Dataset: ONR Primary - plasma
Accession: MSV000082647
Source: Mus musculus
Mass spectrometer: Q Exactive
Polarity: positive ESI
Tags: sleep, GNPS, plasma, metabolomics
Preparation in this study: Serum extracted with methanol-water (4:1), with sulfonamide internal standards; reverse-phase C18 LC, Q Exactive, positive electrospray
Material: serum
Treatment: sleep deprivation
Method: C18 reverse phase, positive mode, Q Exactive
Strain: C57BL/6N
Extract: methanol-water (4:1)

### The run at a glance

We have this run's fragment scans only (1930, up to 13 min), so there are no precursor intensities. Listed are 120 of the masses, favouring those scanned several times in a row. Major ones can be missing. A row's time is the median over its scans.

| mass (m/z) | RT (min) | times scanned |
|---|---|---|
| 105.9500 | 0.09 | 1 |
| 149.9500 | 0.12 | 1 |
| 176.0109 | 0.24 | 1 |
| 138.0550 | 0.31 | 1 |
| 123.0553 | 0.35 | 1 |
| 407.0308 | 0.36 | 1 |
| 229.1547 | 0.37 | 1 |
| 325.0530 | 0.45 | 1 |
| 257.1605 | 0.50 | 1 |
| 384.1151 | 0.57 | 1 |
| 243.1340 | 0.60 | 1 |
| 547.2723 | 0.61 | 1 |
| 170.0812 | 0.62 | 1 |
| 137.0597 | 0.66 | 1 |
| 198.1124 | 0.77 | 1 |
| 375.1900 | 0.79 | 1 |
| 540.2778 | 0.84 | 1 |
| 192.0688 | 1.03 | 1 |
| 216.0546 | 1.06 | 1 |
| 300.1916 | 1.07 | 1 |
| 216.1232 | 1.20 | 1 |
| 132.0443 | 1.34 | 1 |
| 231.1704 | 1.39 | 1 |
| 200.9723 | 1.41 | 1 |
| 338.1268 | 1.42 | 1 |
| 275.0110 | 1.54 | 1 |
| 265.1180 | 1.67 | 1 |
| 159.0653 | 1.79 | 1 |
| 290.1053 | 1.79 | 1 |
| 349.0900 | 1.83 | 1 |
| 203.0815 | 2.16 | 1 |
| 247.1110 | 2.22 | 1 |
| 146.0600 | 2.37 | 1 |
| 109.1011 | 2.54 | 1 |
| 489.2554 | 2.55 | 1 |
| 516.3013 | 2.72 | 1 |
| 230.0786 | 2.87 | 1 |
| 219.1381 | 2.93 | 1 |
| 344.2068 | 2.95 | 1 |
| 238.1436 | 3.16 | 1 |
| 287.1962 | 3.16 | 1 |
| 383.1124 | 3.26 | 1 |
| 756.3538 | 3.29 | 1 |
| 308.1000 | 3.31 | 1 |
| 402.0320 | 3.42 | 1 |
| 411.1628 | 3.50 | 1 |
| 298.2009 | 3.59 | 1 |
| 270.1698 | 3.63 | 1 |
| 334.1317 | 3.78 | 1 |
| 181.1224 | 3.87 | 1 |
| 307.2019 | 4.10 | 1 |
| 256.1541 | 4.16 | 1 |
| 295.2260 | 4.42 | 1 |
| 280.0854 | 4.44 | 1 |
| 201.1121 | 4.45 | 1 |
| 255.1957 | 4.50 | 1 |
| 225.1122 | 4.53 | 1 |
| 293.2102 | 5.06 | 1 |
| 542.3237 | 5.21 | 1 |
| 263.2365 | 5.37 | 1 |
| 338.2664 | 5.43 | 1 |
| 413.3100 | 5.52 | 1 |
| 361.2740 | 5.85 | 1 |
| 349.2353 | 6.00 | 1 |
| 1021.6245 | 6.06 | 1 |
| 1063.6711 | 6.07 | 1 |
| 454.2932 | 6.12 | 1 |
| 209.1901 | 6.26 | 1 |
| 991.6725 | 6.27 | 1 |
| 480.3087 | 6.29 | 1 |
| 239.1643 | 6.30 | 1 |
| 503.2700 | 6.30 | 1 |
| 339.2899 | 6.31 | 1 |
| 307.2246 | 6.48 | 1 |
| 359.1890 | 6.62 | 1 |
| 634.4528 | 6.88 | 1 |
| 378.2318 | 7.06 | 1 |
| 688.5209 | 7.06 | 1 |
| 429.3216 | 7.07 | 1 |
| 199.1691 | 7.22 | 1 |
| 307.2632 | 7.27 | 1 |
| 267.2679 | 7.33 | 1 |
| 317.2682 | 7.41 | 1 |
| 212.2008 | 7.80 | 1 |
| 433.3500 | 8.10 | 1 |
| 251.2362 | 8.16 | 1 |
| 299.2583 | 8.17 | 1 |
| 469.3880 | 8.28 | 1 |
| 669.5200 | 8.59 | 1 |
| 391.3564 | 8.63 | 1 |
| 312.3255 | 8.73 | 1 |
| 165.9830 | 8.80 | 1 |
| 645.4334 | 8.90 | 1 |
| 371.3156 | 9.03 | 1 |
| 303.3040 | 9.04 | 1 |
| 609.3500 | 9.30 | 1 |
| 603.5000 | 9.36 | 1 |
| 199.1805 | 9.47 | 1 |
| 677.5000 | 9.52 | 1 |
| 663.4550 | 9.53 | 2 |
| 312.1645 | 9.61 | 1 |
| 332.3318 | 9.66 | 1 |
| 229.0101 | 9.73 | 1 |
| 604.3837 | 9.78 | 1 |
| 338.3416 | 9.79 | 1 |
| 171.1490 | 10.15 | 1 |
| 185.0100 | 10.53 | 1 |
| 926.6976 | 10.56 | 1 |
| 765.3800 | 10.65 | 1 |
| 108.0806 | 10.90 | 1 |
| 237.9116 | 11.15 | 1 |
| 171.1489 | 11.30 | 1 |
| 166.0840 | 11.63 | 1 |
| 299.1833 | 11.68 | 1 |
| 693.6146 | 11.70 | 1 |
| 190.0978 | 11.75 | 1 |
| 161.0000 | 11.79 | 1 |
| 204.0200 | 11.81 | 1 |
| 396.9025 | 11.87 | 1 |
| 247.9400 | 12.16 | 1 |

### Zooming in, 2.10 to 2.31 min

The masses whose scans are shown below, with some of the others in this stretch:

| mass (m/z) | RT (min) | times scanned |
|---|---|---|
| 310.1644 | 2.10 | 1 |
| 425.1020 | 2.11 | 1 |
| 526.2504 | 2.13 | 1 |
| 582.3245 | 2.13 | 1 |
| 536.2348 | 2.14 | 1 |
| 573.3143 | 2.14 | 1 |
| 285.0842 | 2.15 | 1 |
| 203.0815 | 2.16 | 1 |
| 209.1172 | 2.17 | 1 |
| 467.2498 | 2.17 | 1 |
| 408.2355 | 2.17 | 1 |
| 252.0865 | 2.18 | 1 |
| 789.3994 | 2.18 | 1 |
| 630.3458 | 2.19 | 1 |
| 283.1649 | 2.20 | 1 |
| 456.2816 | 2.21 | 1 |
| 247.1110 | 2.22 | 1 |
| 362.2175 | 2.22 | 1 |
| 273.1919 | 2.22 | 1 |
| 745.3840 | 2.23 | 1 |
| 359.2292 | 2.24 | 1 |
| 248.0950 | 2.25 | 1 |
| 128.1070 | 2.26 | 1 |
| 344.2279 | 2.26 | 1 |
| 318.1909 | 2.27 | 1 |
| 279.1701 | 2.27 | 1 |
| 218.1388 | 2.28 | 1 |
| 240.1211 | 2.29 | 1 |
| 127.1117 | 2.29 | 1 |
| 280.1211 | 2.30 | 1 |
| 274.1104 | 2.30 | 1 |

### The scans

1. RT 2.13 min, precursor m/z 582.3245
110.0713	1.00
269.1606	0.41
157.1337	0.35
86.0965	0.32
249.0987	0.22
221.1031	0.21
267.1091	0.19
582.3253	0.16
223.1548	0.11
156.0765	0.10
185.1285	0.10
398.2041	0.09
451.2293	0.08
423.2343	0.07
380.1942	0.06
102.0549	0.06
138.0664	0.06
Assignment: Ion C26H44N7O8+, likely [M+H]+ of C26H43N7O8; structure open. (p = 0.99). Likely class: Polypeptides.
Assigned peaks:
- 582.3253 = precursor
- 451.2293 = C20H31N6O6+ (loss of C6H13NO2)
- 423.2343 = C19H31N6O5+ (loss of C7H13NO3)
- 398.2041 = C17H28N5O6+ (loss of C9H16N2O2)
- 267.1091 = C11H15N4O4+
- 249.0987 = C11H13N4O3+
- 221.1031 = C10H13N4O2+
- 185.1285 = C9H17N2O2+
- 157.1337 = C8H17N2O+
- 156.0765 = C6H10N3O2+
- 138.0664 = C6H8N3O+
- 110.0713 = C5H8N3+
- 102.0549 = C4H8NO2+
- 86.0965 = C5H12N+

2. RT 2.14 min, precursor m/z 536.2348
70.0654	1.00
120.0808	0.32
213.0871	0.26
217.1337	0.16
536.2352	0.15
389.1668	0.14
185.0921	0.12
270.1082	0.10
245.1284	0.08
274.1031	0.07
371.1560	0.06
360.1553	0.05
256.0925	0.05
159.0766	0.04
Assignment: Ion C24H34N5O9+, likely [M+H]+ of C24H33N5O9; structure open. (p = 0.99).
Possible structures for C24H33N5O9 [M+H]+ (probability):
- CC(O)C(NC(=O)CNC(=O)C(CC(=O)O)NC(=O)C1CCCN1C(=O)C(N)Cc1ccccc1)C(=O)O (in silico): 0.17
- none of these: 0.83
Assigned peaks:
- 536.2352 = precursor
- 389.1668 = C15H25N4O8+ (loss of C9H9NO)
- 371.1560 = C15H23N4O7+ (loss of C9H11NO2)
- 360.1553 = C18H22N3O5+ (loss of C6H12N2O4)
- 274.1031 = C10H16N3O6+
- 270.1082 = C11H16N3O5+
- 256.0925 = C10H14N3O5+
- 245.1284 = C14H17N2O2+
- 217.1337 = C13H17N2O+
- 213.0871 = C9H13N2O4+
- 185.0921 = C8H13N2O3+
- 159.0766 = C6H11N2O3+
- 120.0808 = C8H10N+
- 70.0654 = C4H8N+

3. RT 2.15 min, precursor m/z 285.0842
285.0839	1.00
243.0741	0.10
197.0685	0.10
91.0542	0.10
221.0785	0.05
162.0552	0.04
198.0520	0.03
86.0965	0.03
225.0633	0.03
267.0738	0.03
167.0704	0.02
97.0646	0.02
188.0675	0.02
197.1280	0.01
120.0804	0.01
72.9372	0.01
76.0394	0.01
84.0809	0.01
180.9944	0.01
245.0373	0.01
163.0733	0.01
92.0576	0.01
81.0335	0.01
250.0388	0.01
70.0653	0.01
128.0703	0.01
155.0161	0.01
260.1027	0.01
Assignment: Ion C13H14N2NaO4+, likely [M+Na]+ of C13H14N2O4; structure open. (p = 0.91).
Possible structures for C13H14N2O4 [M+Na]+ (probability):
- 2-acetamido-3-(5-hydroxy-1H-indol-3-yl)propanoic acid, CC(=O)NC(Cc1c[nH]c2ccc(O)cc12)C(=O)O: 0.08
- CC(=O)NC(Cc1c[nH]c2cc(O)ccc12)C(=O)O: 0.04
- none of these: 0.88
Assigned peaks:
- 285.0839 = precursor
- 267.0738 = C13H12N2NaO3+ (loss of H2O)
- 243.0741 = C11H12N2NaO3+ (loss of C2H2O)
- 225.0633 = C11H10N2NaO2+ (loss of C2H4O2)
- 198.0520 = C10H9NNaO2+ (loss of C3H5NO2)
- 197.0685 = C10H10N2NaO+ (loss of C3H4O3)
- 188.0675 = C9H11NNaO2+ (loss of C4H3NO2)
- 167.0704 = C9H11O3+ (loss of C4H3N2NaO)
- 162.0552 = C9H8NO2+ (loss of C4H6NNaO2)
- 128.0703 = C6H10NO2+ (loss of C7H4NNaO2)
- 120.0804 = C8H10N+ (loss of C5H4NNaO4)
- 97.0646 = C6H9O+ (loss of C7H5N2NaO3)
- 91.0542 = C7H7+ (loss of C6H7N2NaO4)
- 84.0809 = C5H10N+
- 81.0335 = C5H5O+
- 76.0394 = C2H6NO2+
- 70.0653 = C4H8N+

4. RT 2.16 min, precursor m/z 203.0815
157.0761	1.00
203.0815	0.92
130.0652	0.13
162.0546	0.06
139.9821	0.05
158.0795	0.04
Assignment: Ion formula C11H11N2O2+; adduct and structure open. (p = 1.00).
Possible structures for C11H10N2O2 [M+H]+ (probability):
- Imino-tryptophan, N=C(Cc1c[nH]c2ccccc12)C(=O)O: 0.11
- none of these: 0.89
Assigned peaks:
- 203.0815 = precursor
- 162.0546 = C9H8NO2+ (loss of C2H3N)
- 157.0761 = C10H9N2+ (loss of CH2O2)
- 130.0652 = C9H8N+ (loss of C2H3NO2)

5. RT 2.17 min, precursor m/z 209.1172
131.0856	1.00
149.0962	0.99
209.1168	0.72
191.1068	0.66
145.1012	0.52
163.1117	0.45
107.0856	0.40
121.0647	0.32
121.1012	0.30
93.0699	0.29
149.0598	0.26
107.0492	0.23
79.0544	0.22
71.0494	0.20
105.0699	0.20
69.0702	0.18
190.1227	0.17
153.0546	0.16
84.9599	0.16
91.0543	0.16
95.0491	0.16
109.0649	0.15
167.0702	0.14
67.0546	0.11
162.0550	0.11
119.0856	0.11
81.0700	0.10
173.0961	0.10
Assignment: Tentatively 12-hydroxyjasmonic acid, O=C(O)CC1CCC(=O)C1CC=CCCO or a related isomer (C12H18O4, [M+H-H2O]+). (p = 0.64).
Possible structures for C12H18O4 [M+H-H2O]+ (probability):
- 12-hydroxyjasmonic acid, O=C(O)CC1CCC(=O)C1CC=CCCO: 0.23
- 4'-hydroxyjasmonic acid, CC(O)C=CCC1C(=O)CCC1CC(=O)O: 0.06
- none of these: 0.71
Assigned peaks:
- 209.1168 = precursor
- 191.1068 = C12H15O2+ (loss of H2O)
- 173.0961 = C12H13O+ (loss of 2 H2O)
- 167.0702 = C9H11O3+ (loss of C3H6)
- 163.1117 = C11H15O+ (loss of CH2O2)
- 153.0546 = C8H9O3+ (loss of C4H8)
- 149.0962 = C10H13O+ (loss of C2H4O2)
- 149.0598 = C9H9O2+ (loss of C3H8O)
- 145.1012 = C11H13+ (loss of CH2O2 + H2O)
- 131.0856 = C10H11+ (loss of C2H6O3)
- 121.1012 = C9H13+ (loss of C3H4O3)
- 121.0647 = C8H9O+ (loss of C4H8O2)
- 119.0856 = C9H11+ (loss of C3H6O3)
- 109.0649 = C7H9O+ (loss of C5H8O2)
- 107.0856 = C8H11+ (loss of C4H6O3)
- 107.0492 = C7H7O+ (loss of C5H10O2)
- 105.0699 = C8H9+ (loss of C4H8O3)
- 95.0491 = C6H7O+ (loss of C6H10O2)
- 93.0699 = C7H9+ (loss of C5H8O3)
- 91.0543 = C7H7+ (loss of C5H10O3)
- 81.0700 = C6H9+ (loss of C6H8O3)
- 79.0544 = C6H7+ (loss of C6H10O3)
- 71.0494 = C4H7O+ (loss of C8H10O2)
- 69.0702 = C5H9+ (loss of C7H8O3)
- 67.0546 = C5H7+ (loss of C7H10O3)

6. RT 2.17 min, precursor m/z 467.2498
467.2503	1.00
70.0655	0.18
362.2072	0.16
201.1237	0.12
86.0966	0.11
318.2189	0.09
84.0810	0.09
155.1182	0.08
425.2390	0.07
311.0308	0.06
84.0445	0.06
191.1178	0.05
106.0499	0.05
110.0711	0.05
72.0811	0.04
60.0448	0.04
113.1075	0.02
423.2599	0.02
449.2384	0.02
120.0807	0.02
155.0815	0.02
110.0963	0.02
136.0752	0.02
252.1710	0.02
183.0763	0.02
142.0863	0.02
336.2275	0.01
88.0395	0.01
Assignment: Ion formula probably C22H35N4O7+. (p = 0.72).
Assigned peaks:
- 467.2503 = precursor
- 449.2384 = C22H33N4O6+ (loss of H2O)
- 425.2390 = C20H33N4O6+ (loss of C2H2O)
- 423.2599 = C21H35N4O5+ (loss of CO2)
- 362.2072 = C19H28N3O4+ (loss of C3H7NO3)
- 336.2275 = C18H30N3O3+ (loss of C4H5NO4)
- 252.1710 = C13H22N3O2+
- 201.1237 = C9H17N2O3+
- 191.1178 = C11H15N2O+
- 183.0763 = C8H11N2O3+
- 155.1182 = C8H15N2O+
- 155.0815 = C7H11N2O2+
- 142.0863 = C7H12NO2+
- 136.0752 = C8H10NO+
- 120.0807 = C8H10N+
- 113.1075 = C6H13N2+
- 110.0963 = C7H12N+
- 110.0711 = C5H8N3+
- 106.0499 = C3H8NO3+
- 88.0395 = C3H6NO2+
- 86.0966 = C5H12N+
- 84.0810 = C5H10N+
- 84.0445 = C4H6NO+
- 72.0811 = C4H10N+
- 70.0655 = C4H8N+
- 60.0448 = C2H6NO+

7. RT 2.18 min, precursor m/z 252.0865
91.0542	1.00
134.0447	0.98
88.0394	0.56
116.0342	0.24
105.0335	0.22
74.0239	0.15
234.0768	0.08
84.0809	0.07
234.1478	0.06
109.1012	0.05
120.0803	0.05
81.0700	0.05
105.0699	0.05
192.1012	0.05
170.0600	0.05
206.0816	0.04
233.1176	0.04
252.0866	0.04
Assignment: Level 3: C12H13NO5 | [M+H]+ | Phenylacetylaspartic acid or isomer | O=C(O)CC(NC(=O)Cc1ccccc1)C(=O)O.
Assigned peaks:
- 252.0866 = precursor
- 234.0768 = C12H12NO4+ (loss of H2O)
- 206.0816 = C11H12NO3+ (loss of CH2O2)
- 134.0447 = C4H8NO4+ (loss of C8H6O)
- 116.0342 = C4H6NO3+ (loss of C8H8O2)
- 91.0542 = C7H7+ (loss of C5H7NO5)
- 88.0394 = C3H6NO2+ (loss of C9H8O3)
- 74.0239 = C2H4NO2+ (loss of C10H10O3)

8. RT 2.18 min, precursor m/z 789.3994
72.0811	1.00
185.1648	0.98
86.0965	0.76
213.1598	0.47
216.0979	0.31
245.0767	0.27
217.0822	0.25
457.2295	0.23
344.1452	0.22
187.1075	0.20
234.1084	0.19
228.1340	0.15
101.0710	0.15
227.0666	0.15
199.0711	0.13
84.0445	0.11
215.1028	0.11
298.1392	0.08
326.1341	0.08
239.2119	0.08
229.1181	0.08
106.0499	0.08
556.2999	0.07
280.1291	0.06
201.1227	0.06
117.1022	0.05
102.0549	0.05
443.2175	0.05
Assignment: Small ions: 117.1022 C5H13N2O+, 106.0499 C3H8NO3+, 102.0549 C4H8NO2+, 101.0710 C4H9N2O+, 86.0965 C5H12N+, 84.0445 C4H6NO+, 72.0811 C4H10N+. Possible markers: 86.0965 (leucine or isoleucine immonium).

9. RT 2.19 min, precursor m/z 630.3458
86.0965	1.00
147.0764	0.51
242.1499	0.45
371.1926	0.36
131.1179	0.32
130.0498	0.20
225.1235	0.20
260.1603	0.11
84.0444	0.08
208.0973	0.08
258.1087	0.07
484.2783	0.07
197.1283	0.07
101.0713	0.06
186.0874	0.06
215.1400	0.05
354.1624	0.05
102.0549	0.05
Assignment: Ion formula probably C27H48N7O10+. (p = 0.58).
Assigned peaks:
- 354.1624 = C11H24N5O8+
- 260.1603 = C11H22N3O4+
- 258.1087 = C10H16N3O5+
- 242.1499 = C11H20N3O3+
- 225.1235 = C11H17N2O3+
- 215.1400 = C10H19N2O3+
- 208.0973 = C11H14NO3+
- 197.1283 = C10H17N2O2+
- 186.0874 = C7H12N3O3+
- 147.0764 = C5H11N2O3+
- 131.1179 = C6H15N2O+
- 130.0498 = C5H8NO3+
- 102.0549 = C4H8NO2+
- 101.0713 = C4H9N2O+
- 86.0965 = C5H12N+
- 84.0444 = C4H6NO+

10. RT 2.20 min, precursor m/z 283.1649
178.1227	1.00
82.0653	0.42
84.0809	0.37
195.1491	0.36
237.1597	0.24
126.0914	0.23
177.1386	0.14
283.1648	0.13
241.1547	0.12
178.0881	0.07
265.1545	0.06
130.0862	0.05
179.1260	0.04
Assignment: Ion formula C14H23N2O4+; adduct and structure open. (p = 0.98).
Possible structures for C14H22N2O4 [M+H]+ (probability):
- C#CCCCC(=O)NCCCCC(NC(C)=O)C(=O)O (in silico): 0.07
- CC(=O)NC(CCCCN1CCC=C(C=O)C1)C(=O)O: 0.04
- none of these: 0.89
Assigned peaks:
- 283.1648 = precursor
- 265.1545 = C14H21N2O3+ (loss of H2O)
- 241.1547 = C12H21N2O3+ (loss of C2H2O)
- 237.1597 = C13H21N2O2+ (loss of CH2O2)
- 195.1491 = C11H19N2O+ (loss of C3H4O3)
- 178.1227 = C11H16NO+ (loss of C3H7NO3)
- 177.1386 = C11H17N2+ (loss of C3H6O4)
- 130.0862 = C6H12NO2+ (loss of C8H11NO2)
- 126.0914 = C7H12NO+ (loss of C7H11NO3)
- 84.0809 = C5H10N+ (loss of C9H13NO4)
- 82.0653 = C5H8N+

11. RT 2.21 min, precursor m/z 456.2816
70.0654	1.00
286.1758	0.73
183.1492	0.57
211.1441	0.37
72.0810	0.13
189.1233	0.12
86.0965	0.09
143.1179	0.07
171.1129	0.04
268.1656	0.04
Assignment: Ion C21H38N5O6+, likely [M+H]+ of C21H37N5O6; structure open. (p = 0.99).
Assigned peaks:
- 286.1758 = C13H24N3O4+ (loss of C8H14N2O2)
- 268.1656 = C13H22N3O3+ (loss of C8H16N2O3)
- 211.1441 = C11H19N2O2+
- 189.1233 = C8H17N2O3+
- 183.1492 = C10H19N2O+
- 171.1129 = C8H15N2O2+
- 143.1179 = C7H15N2O+
- 86.0965 = C5H12N+
- 72.0810 = C4H10N+
- 70.0654 = C4H8N+

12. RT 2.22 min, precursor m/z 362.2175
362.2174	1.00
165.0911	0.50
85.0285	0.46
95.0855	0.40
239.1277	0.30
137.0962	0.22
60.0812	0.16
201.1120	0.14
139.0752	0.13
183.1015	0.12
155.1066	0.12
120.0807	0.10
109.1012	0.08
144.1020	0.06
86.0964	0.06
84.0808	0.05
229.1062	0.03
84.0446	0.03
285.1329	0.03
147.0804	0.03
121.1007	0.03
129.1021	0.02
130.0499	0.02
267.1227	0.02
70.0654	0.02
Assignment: [M+H]+ of CAR 10:1;O3, C17H31NO7. (p = 0.97).
Assigned peaks:
- 362.2174 = precursor
- 285.1329 = C14H21O6+
- 267.1227 = C14H19O5+
- 229.1062 = C11H17O5+ (loss of C6H15NO2)
- 201.1120 = C10H17O4+ (loss of C7H15NO3)
- 183.1015 = C10H15O3+ (loss of C7H17NO4)
- 165.0911 = C10H13O2+
- 155.1066 = C9H15O2+
- 147.0804 = C10H11O+
- 144.1020 = C7H14NO2+
- 139.0752 = C8H11O2+
- 137.0962 = C9H13O+
- 130.0499 = C5H8NO3+
- 121.1007 = C9H13+
- 120.0807 = C8H10N+
- 109.1012 = C8H13+
- 95.0855 = C7H11+
- 86.0964 = C5H12N+
- 85.0285 = C4H5O2+
- 84.0808 = C5H10N+
- 84.0446 = C4H6NO+
- 70.0654 = C4H8N+
- 60.0812 = C3H10N+

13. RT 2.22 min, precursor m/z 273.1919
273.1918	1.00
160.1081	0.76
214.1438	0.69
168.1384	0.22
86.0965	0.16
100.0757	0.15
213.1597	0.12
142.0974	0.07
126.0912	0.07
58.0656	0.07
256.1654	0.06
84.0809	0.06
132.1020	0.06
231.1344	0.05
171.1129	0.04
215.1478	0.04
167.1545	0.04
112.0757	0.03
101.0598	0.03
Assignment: Ion C12H25N4O3+, likely [M+H]+ of C12H24N4O3; structure open. (p = 0.96).
Possible structures for C12H24N4O3 [M+H]+ (probability):
- CCC(C)C(NC(=O)CCCCNC(=N)N)C(=O)O (in silico): 0.18
- CC(C)CC(NC(=O)CCCCNC(=N)N)C(=O)O (in silico): 0.04
- none of these: 0.78
Assigned peaks:
- 273.1918 = precursor
- 256.1654 = C12H22N3O3+ (loss of NH3)
- 214.1438 = C11H20NO3+ (loss of CH5N3)
- 213.1597 = C11H21N2O2+ (loss of CH4N2O)
- 171.1129 = C8H15N2O2+ (loss of C4H10N2O)
- 168.1384 = C10H18NO+ (loss of C2H7N3O2)
- 167.1545 = C10H19N2+ (loss of C2H6N2O3)
- 160.1081 = C6H14N3O2+ (loss of C6H11NO)
- 142.0974 = C6H12N3O+ (loss of C6H13NO2)
- 132.1020 = C6H14NO2+ (loss of C6H11N3O)
- 126.0912 = C7H12NO+ (loss of C5H13N3O2)
- 112.0757 = C6H10NO+ (loss of C6H15N3O2)
- 101.0598 = C5H9O2+ (loss of C7H16N4O)
- 100.0757 = C5H10NO+ (loss of C7H15N3O2)
- 86.0965 = C5H12N+ (loss of C7H13N3O3)
- 84.0809 = C5H10N+ (loss of C7H15N3O3)
- 58.0656 = C3H8N+

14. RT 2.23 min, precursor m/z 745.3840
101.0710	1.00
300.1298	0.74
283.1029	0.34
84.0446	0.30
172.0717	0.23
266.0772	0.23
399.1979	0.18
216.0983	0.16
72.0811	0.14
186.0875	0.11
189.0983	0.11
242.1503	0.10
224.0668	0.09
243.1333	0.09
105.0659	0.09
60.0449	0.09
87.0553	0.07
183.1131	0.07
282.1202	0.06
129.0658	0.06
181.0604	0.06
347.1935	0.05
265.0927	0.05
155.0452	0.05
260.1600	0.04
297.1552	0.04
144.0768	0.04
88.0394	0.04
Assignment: Ion C30H53N10O12+, likely [M+H]+ of C30H52N10O12; structure open. (p = 0.93). Likely class: Carboxylic acids and derivatives.
Assigned peaks:
- 266.0772 = C11H12N3O5+
- 260.1600 = C11H22N3O4+
- 243.1333 = C11H19N2O4+
- 242.1503 = C11H20N3O3+
- 224.0668 = C9H10N3O4+
- 216.0983 = C8H14N3O4+
- 189.0983 = C6H13N4O3+
- 186.0875 = C7H12N3O3+
- 183.1131 = C9H15N2O2+
- 181.0604 = C8H9N2O3+
- 172.0717 = C6H10N3O3+
- 155.0452 = C6H7N2O3+
- 144.0768 = C5H10N3O2+
- 129.0658 = C5H9N2O2+
- 105.0659 = C3H9N2O2+
- 101.0710 = C4H9N2O+
- 88.0394 = C3H6NO2+
- 87.0553 = C3H7N2O+
- 84.0446 = C4H6NO+
- 72.0811 = C4H10N+
- 60.0449 = C2H6NO+

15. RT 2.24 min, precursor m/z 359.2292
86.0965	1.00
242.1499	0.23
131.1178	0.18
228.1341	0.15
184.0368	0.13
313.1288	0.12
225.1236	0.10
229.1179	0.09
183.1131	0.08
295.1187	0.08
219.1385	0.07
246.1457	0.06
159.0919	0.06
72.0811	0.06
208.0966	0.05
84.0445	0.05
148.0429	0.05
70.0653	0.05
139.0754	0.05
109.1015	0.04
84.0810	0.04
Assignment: Tentatively Ile-Gln-Val, CCC(C)C(N)C(=O)NC(CCC(N)=O)C(=O)NC(C(=O)O)C(C)C or a related isomer (C16H30N4O5, [M+H]+). (p = 0.52).
Possible structures for C16H30N4O5 [M+H]+ (probability):
- Ile-Gln-Val, CCC(C)C(N)C(=O)NC(CCC(N)=O)C(=O)NC(C(=O)O)C(C)C: 0.38
- Leu-Gln-Val, CC(C)CC(N)C(=O)NC(CCC(N)=O)C(=O)NC(C(=O)O)C(C)C: 0.11
- none of these: 0.51
Assigned peaks:
- 246.1457 = C10H20N3O4+ (loss of C6H11NO)
- 242.1499 = C11H20N3O3+ (loss of C5H11NO2)
- 229.1179 = C10H17N2O4+ (loss of C6H14N2O)
- 228.1341 = C10H18N3O3+ (loss of C6H13NO2)
- 225.1236 = C11H17N2O3+ (loss of C5H14N2O2)
- 219.1385 = C14H19O2+
- 184.0368 = C8H8O5+•
- 183.1131 = C9H15N2O2+ (loss of C7H16N2O3)
- 159.0919 = C10H11N2+
- 139.0754 = C8H11O2+
- 131.1178 = C6H15N2O+
- 109.1015 = C8H13+
- 86.0965 = C5H12N+
- 84.0810 = C5H10N+
- 84.0445 = C4H6NO+
- 72.0811 = C4H10N+
- 70.0653 = C4H8N+

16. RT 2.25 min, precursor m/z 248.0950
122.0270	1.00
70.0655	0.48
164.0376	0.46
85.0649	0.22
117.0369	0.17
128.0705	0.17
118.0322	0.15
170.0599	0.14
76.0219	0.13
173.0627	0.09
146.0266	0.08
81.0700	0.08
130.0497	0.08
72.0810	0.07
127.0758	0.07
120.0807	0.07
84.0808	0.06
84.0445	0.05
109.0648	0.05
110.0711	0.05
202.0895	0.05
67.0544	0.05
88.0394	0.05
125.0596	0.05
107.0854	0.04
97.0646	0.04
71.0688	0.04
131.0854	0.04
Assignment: Ion C10H18NO4S+, likely [M+H]+ of C10H17NO4S; structure open. (p = 0.97).
Possible structures for C10H17NO4S [M+H]+ (probability):
- CC(=O)CC(C)SCC(NC(C)=O)C(=O)O (in silico): 0.06
- CC(=O)NC(CSC(C)(C)CC=O)C(=O)O (in silico): 0.06
- none of these: 0.88
Assigned peaks:
- 202.0895 = C9H16NO2S+ (loss of CH2O2)
- 173.0627 = C8H13O2S+ (loss of C2H5NO2)
- 164.0376 = C5H10NO3S+ (loss of C5H8O)
- 146.0266 = C5H8NO2S+ (loss of C5H10O2)
- 131.0854 = C10H11+
- 130.0497 = C5H8NO3+ (loss of C5H10OS)
- 128.0705 = C6H10NO2+ (loss of C4H8O2S)
- 127.0758 = C7H11O2+ (loss of C3H7NO2S)
- 125.0596 = C7H9O2+ (loss of C3H9NO2S)
- 122.0270 = C3H8NO2S+ (loss of C7H10O2)
- 120.0807 = C8H10N+
- 118.0322 = C4H8NOS+ (loss of C6H10O3)
- 117.0369 = C5H9OS+ (loss of C5H9NO3)
- 109.0648 = C7H9O+ (loss of C3H9NO3S)
- 107.0854 = C8H11+ (loss of C2H7NO4S)
- 97.0646 = C6H9O+ (loss of C4H9NO3S)
- 88.0394 = C3H6NO2+ (loss of C7H12O2S)
- 85.0649 = C5H9O+ (loss of C5H9NO3S)
- 84.0808 = C5H10N+ (loss of C5H8O4S)
- 84.0445 = C4H6NO+ (loss of C6H12O3S)
- 81.0700 = C6H9+ (loss of C4H9NO4S)
- 76.0219 = C2H6NS+ (loss of C8H12O4)
- 72.0810 = C4H10N+ (loss of C6H8O4S)
- 70.0655 = C4H8N+ (loss of C6H10O4S)
- 67.0544 = C5H7+ (loss of C5H11NO4S)

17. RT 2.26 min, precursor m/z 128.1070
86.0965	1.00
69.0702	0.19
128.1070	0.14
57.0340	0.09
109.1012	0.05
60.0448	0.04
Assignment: Ion formula C7H14NO+; adduct and structure open. (p = 0.99).
Possible structures for C7H13NO [M+H]+ (probability):
- N-pent-4-enylacetamide, C=CCCCNC(C)=O: 0.30
- N-[(E)-pent-2-en-2-yl]acetamide, CCC=C(C)NC(C)=O: 0.03
- none of these: 0.67
Assigned peaks:
- 128.1070 = precursor
- 86.0965 = C5H12N+ (loss of C2H2O)
- 69.0702 = C5H9+ (loss of C2H5NO)
- 60.0448 = C2H6NO+ (loss of C5H8)
- 57.0340 = C3H5O+ (loss of C4H9N)

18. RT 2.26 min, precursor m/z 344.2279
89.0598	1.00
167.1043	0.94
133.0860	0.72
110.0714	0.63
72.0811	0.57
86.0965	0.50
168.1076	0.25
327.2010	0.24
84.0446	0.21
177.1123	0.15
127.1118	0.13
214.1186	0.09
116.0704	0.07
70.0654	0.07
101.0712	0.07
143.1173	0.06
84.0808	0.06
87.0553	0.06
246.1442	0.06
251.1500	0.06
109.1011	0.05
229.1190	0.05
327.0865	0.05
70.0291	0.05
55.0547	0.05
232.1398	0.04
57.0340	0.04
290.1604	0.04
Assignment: Ion formula probably C14H34NO8+. (p = 0.57).
Assigned peaks:
- 327.2010 = C14H31O8+ (loss of NH3)
- 251.1500 = C11H23O6+
- 177.1123 = C8H17O4+
- 133.0860 = C6H13O3+
- 127.1118 = C8H15O+
- 109.1011 = C8H13+
- 89.0598 = C4H9O2+
- 57.0340 = C3H5O+
- 55.0547 = C4H7+

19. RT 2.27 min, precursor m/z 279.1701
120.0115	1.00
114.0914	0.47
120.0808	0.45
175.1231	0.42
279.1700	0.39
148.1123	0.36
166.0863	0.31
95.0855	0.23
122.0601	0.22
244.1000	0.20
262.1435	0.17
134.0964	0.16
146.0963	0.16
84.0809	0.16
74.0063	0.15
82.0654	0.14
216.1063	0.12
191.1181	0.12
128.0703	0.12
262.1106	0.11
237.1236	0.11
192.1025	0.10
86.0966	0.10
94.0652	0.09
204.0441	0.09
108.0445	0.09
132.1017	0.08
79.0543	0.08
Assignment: Mass differences fit NH3 to 262.1435, C3H6 to 237.1236. Small ions: 148.1123 C10H14N+, 146.0963 C10H12N+, 134.0964 C9H12N+, 122.0601 C7H8NO+, 120.0808 C8H10N+, 114.0914 C6H12NO+, 108.0445 C6H6NO+, 95.0855 C7H11+, 94.0652 C6H8N+, 86.0966 C5H12N+, 84.0809 C5H10N+, 82.0654 C5H8N+, 79.0543 C6H7+. Possible markers: 120.0808 (phenylalanine immonium), 84.0809 (lysine or pipecolate immonium).

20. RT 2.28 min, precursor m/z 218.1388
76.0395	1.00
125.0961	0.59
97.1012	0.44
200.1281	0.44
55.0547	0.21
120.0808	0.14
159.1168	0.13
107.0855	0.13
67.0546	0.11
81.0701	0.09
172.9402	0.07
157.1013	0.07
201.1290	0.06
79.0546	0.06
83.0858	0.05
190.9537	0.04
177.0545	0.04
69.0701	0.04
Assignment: Ion formula C10H20NO4+; adduct and structure open. (p = 1.00).
Assigned peaks:
- 200.1281 = C10H18NO3+ (loss of H2O)
- 125.0961 = C8H13O+ (loss of C2H7NO3)
- 120.0808 = C8H10N+
- 107.0855 = C8H11+
- 97.1012 = C7H13+ (loss of C3H7NO4)
- 83.0858 = C6H11+ (loss of C4H9NO4)
- 81.0701 = C6H9+ (loss of C4H11NO4)
- 79.0546 = C6H7+
- 76.0395 = C2H6NO2+ (loss of C8H14O2)
- 69.0701 = C5H9+ (loss of C5H11NO4)
- 67.0546 = C5H7+ (loss of C5H13NO4)
- 55.0547 = C4H7+ (loss of C6H13NO4)

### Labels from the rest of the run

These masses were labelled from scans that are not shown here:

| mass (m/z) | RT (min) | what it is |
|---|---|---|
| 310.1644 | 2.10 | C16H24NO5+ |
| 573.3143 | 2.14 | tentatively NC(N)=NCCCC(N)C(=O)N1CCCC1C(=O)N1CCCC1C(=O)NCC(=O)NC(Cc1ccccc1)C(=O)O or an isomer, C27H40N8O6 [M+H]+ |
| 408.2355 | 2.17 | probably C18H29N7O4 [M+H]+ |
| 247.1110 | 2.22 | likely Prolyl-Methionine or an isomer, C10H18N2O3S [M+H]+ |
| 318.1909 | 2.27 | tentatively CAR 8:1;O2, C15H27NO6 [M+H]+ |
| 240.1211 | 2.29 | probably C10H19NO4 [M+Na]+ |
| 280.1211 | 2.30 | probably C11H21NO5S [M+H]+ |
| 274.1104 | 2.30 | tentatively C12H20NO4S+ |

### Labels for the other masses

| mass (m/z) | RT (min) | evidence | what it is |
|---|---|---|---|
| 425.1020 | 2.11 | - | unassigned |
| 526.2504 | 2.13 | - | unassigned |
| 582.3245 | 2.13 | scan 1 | probably C26H43N7O8 [M+H]+ |
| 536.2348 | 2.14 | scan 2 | probably C24H33N5O9 [M+H]+ |
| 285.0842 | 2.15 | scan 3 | probably C13H14N2O4 [M+Na]+ |
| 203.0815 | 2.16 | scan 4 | C11H11N2O2+ |
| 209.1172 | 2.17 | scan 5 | tentatively 12-hydroxyjasmonic acid or an isomer, C12H18O4 [M+H-H2O]+ |
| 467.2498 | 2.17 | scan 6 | tentatively C22H35N4O7+ |
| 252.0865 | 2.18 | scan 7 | tentatively Phenylacetylaspartic acid or an isomer, C12H13NO5 [M+H]+ |
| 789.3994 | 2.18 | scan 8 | unassigned |
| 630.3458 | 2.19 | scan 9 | tentatively C27H48N7O10+ |
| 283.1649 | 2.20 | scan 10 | C14H23N2O4+ |
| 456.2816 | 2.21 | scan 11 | probably C21H37N5O6 [M+H]+ |
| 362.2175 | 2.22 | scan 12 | CAR 10:1;O3, C17H31NO7 [M+H]+ |
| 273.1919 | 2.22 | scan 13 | probably C12H24N4O3 [M+H]+ |
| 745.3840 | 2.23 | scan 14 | probably C30H52N10O12 [M+H]+ |
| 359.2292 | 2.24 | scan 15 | tentatively Ile-Gln-Val or an isomer, C16H30N4O5 [M+H]+ |
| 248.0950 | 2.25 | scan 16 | probably C10H17NO4S [M+H]+ |
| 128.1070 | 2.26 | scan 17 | C7H14NO+ |
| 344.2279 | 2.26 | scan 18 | tentatively C14H34NO8+ |
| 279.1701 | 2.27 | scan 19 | unassigned |
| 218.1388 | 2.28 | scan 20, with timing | probably [M+H]+ of the molecule that gives 240.1211 (C10H19NO4) |
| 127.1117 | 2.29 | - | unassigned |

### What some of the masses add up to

- At 2.29 min, 2 masses probably come from one molecule, C10H19NO4: 240.1211 [M+Na]+ and 218.1388 [M+H]+.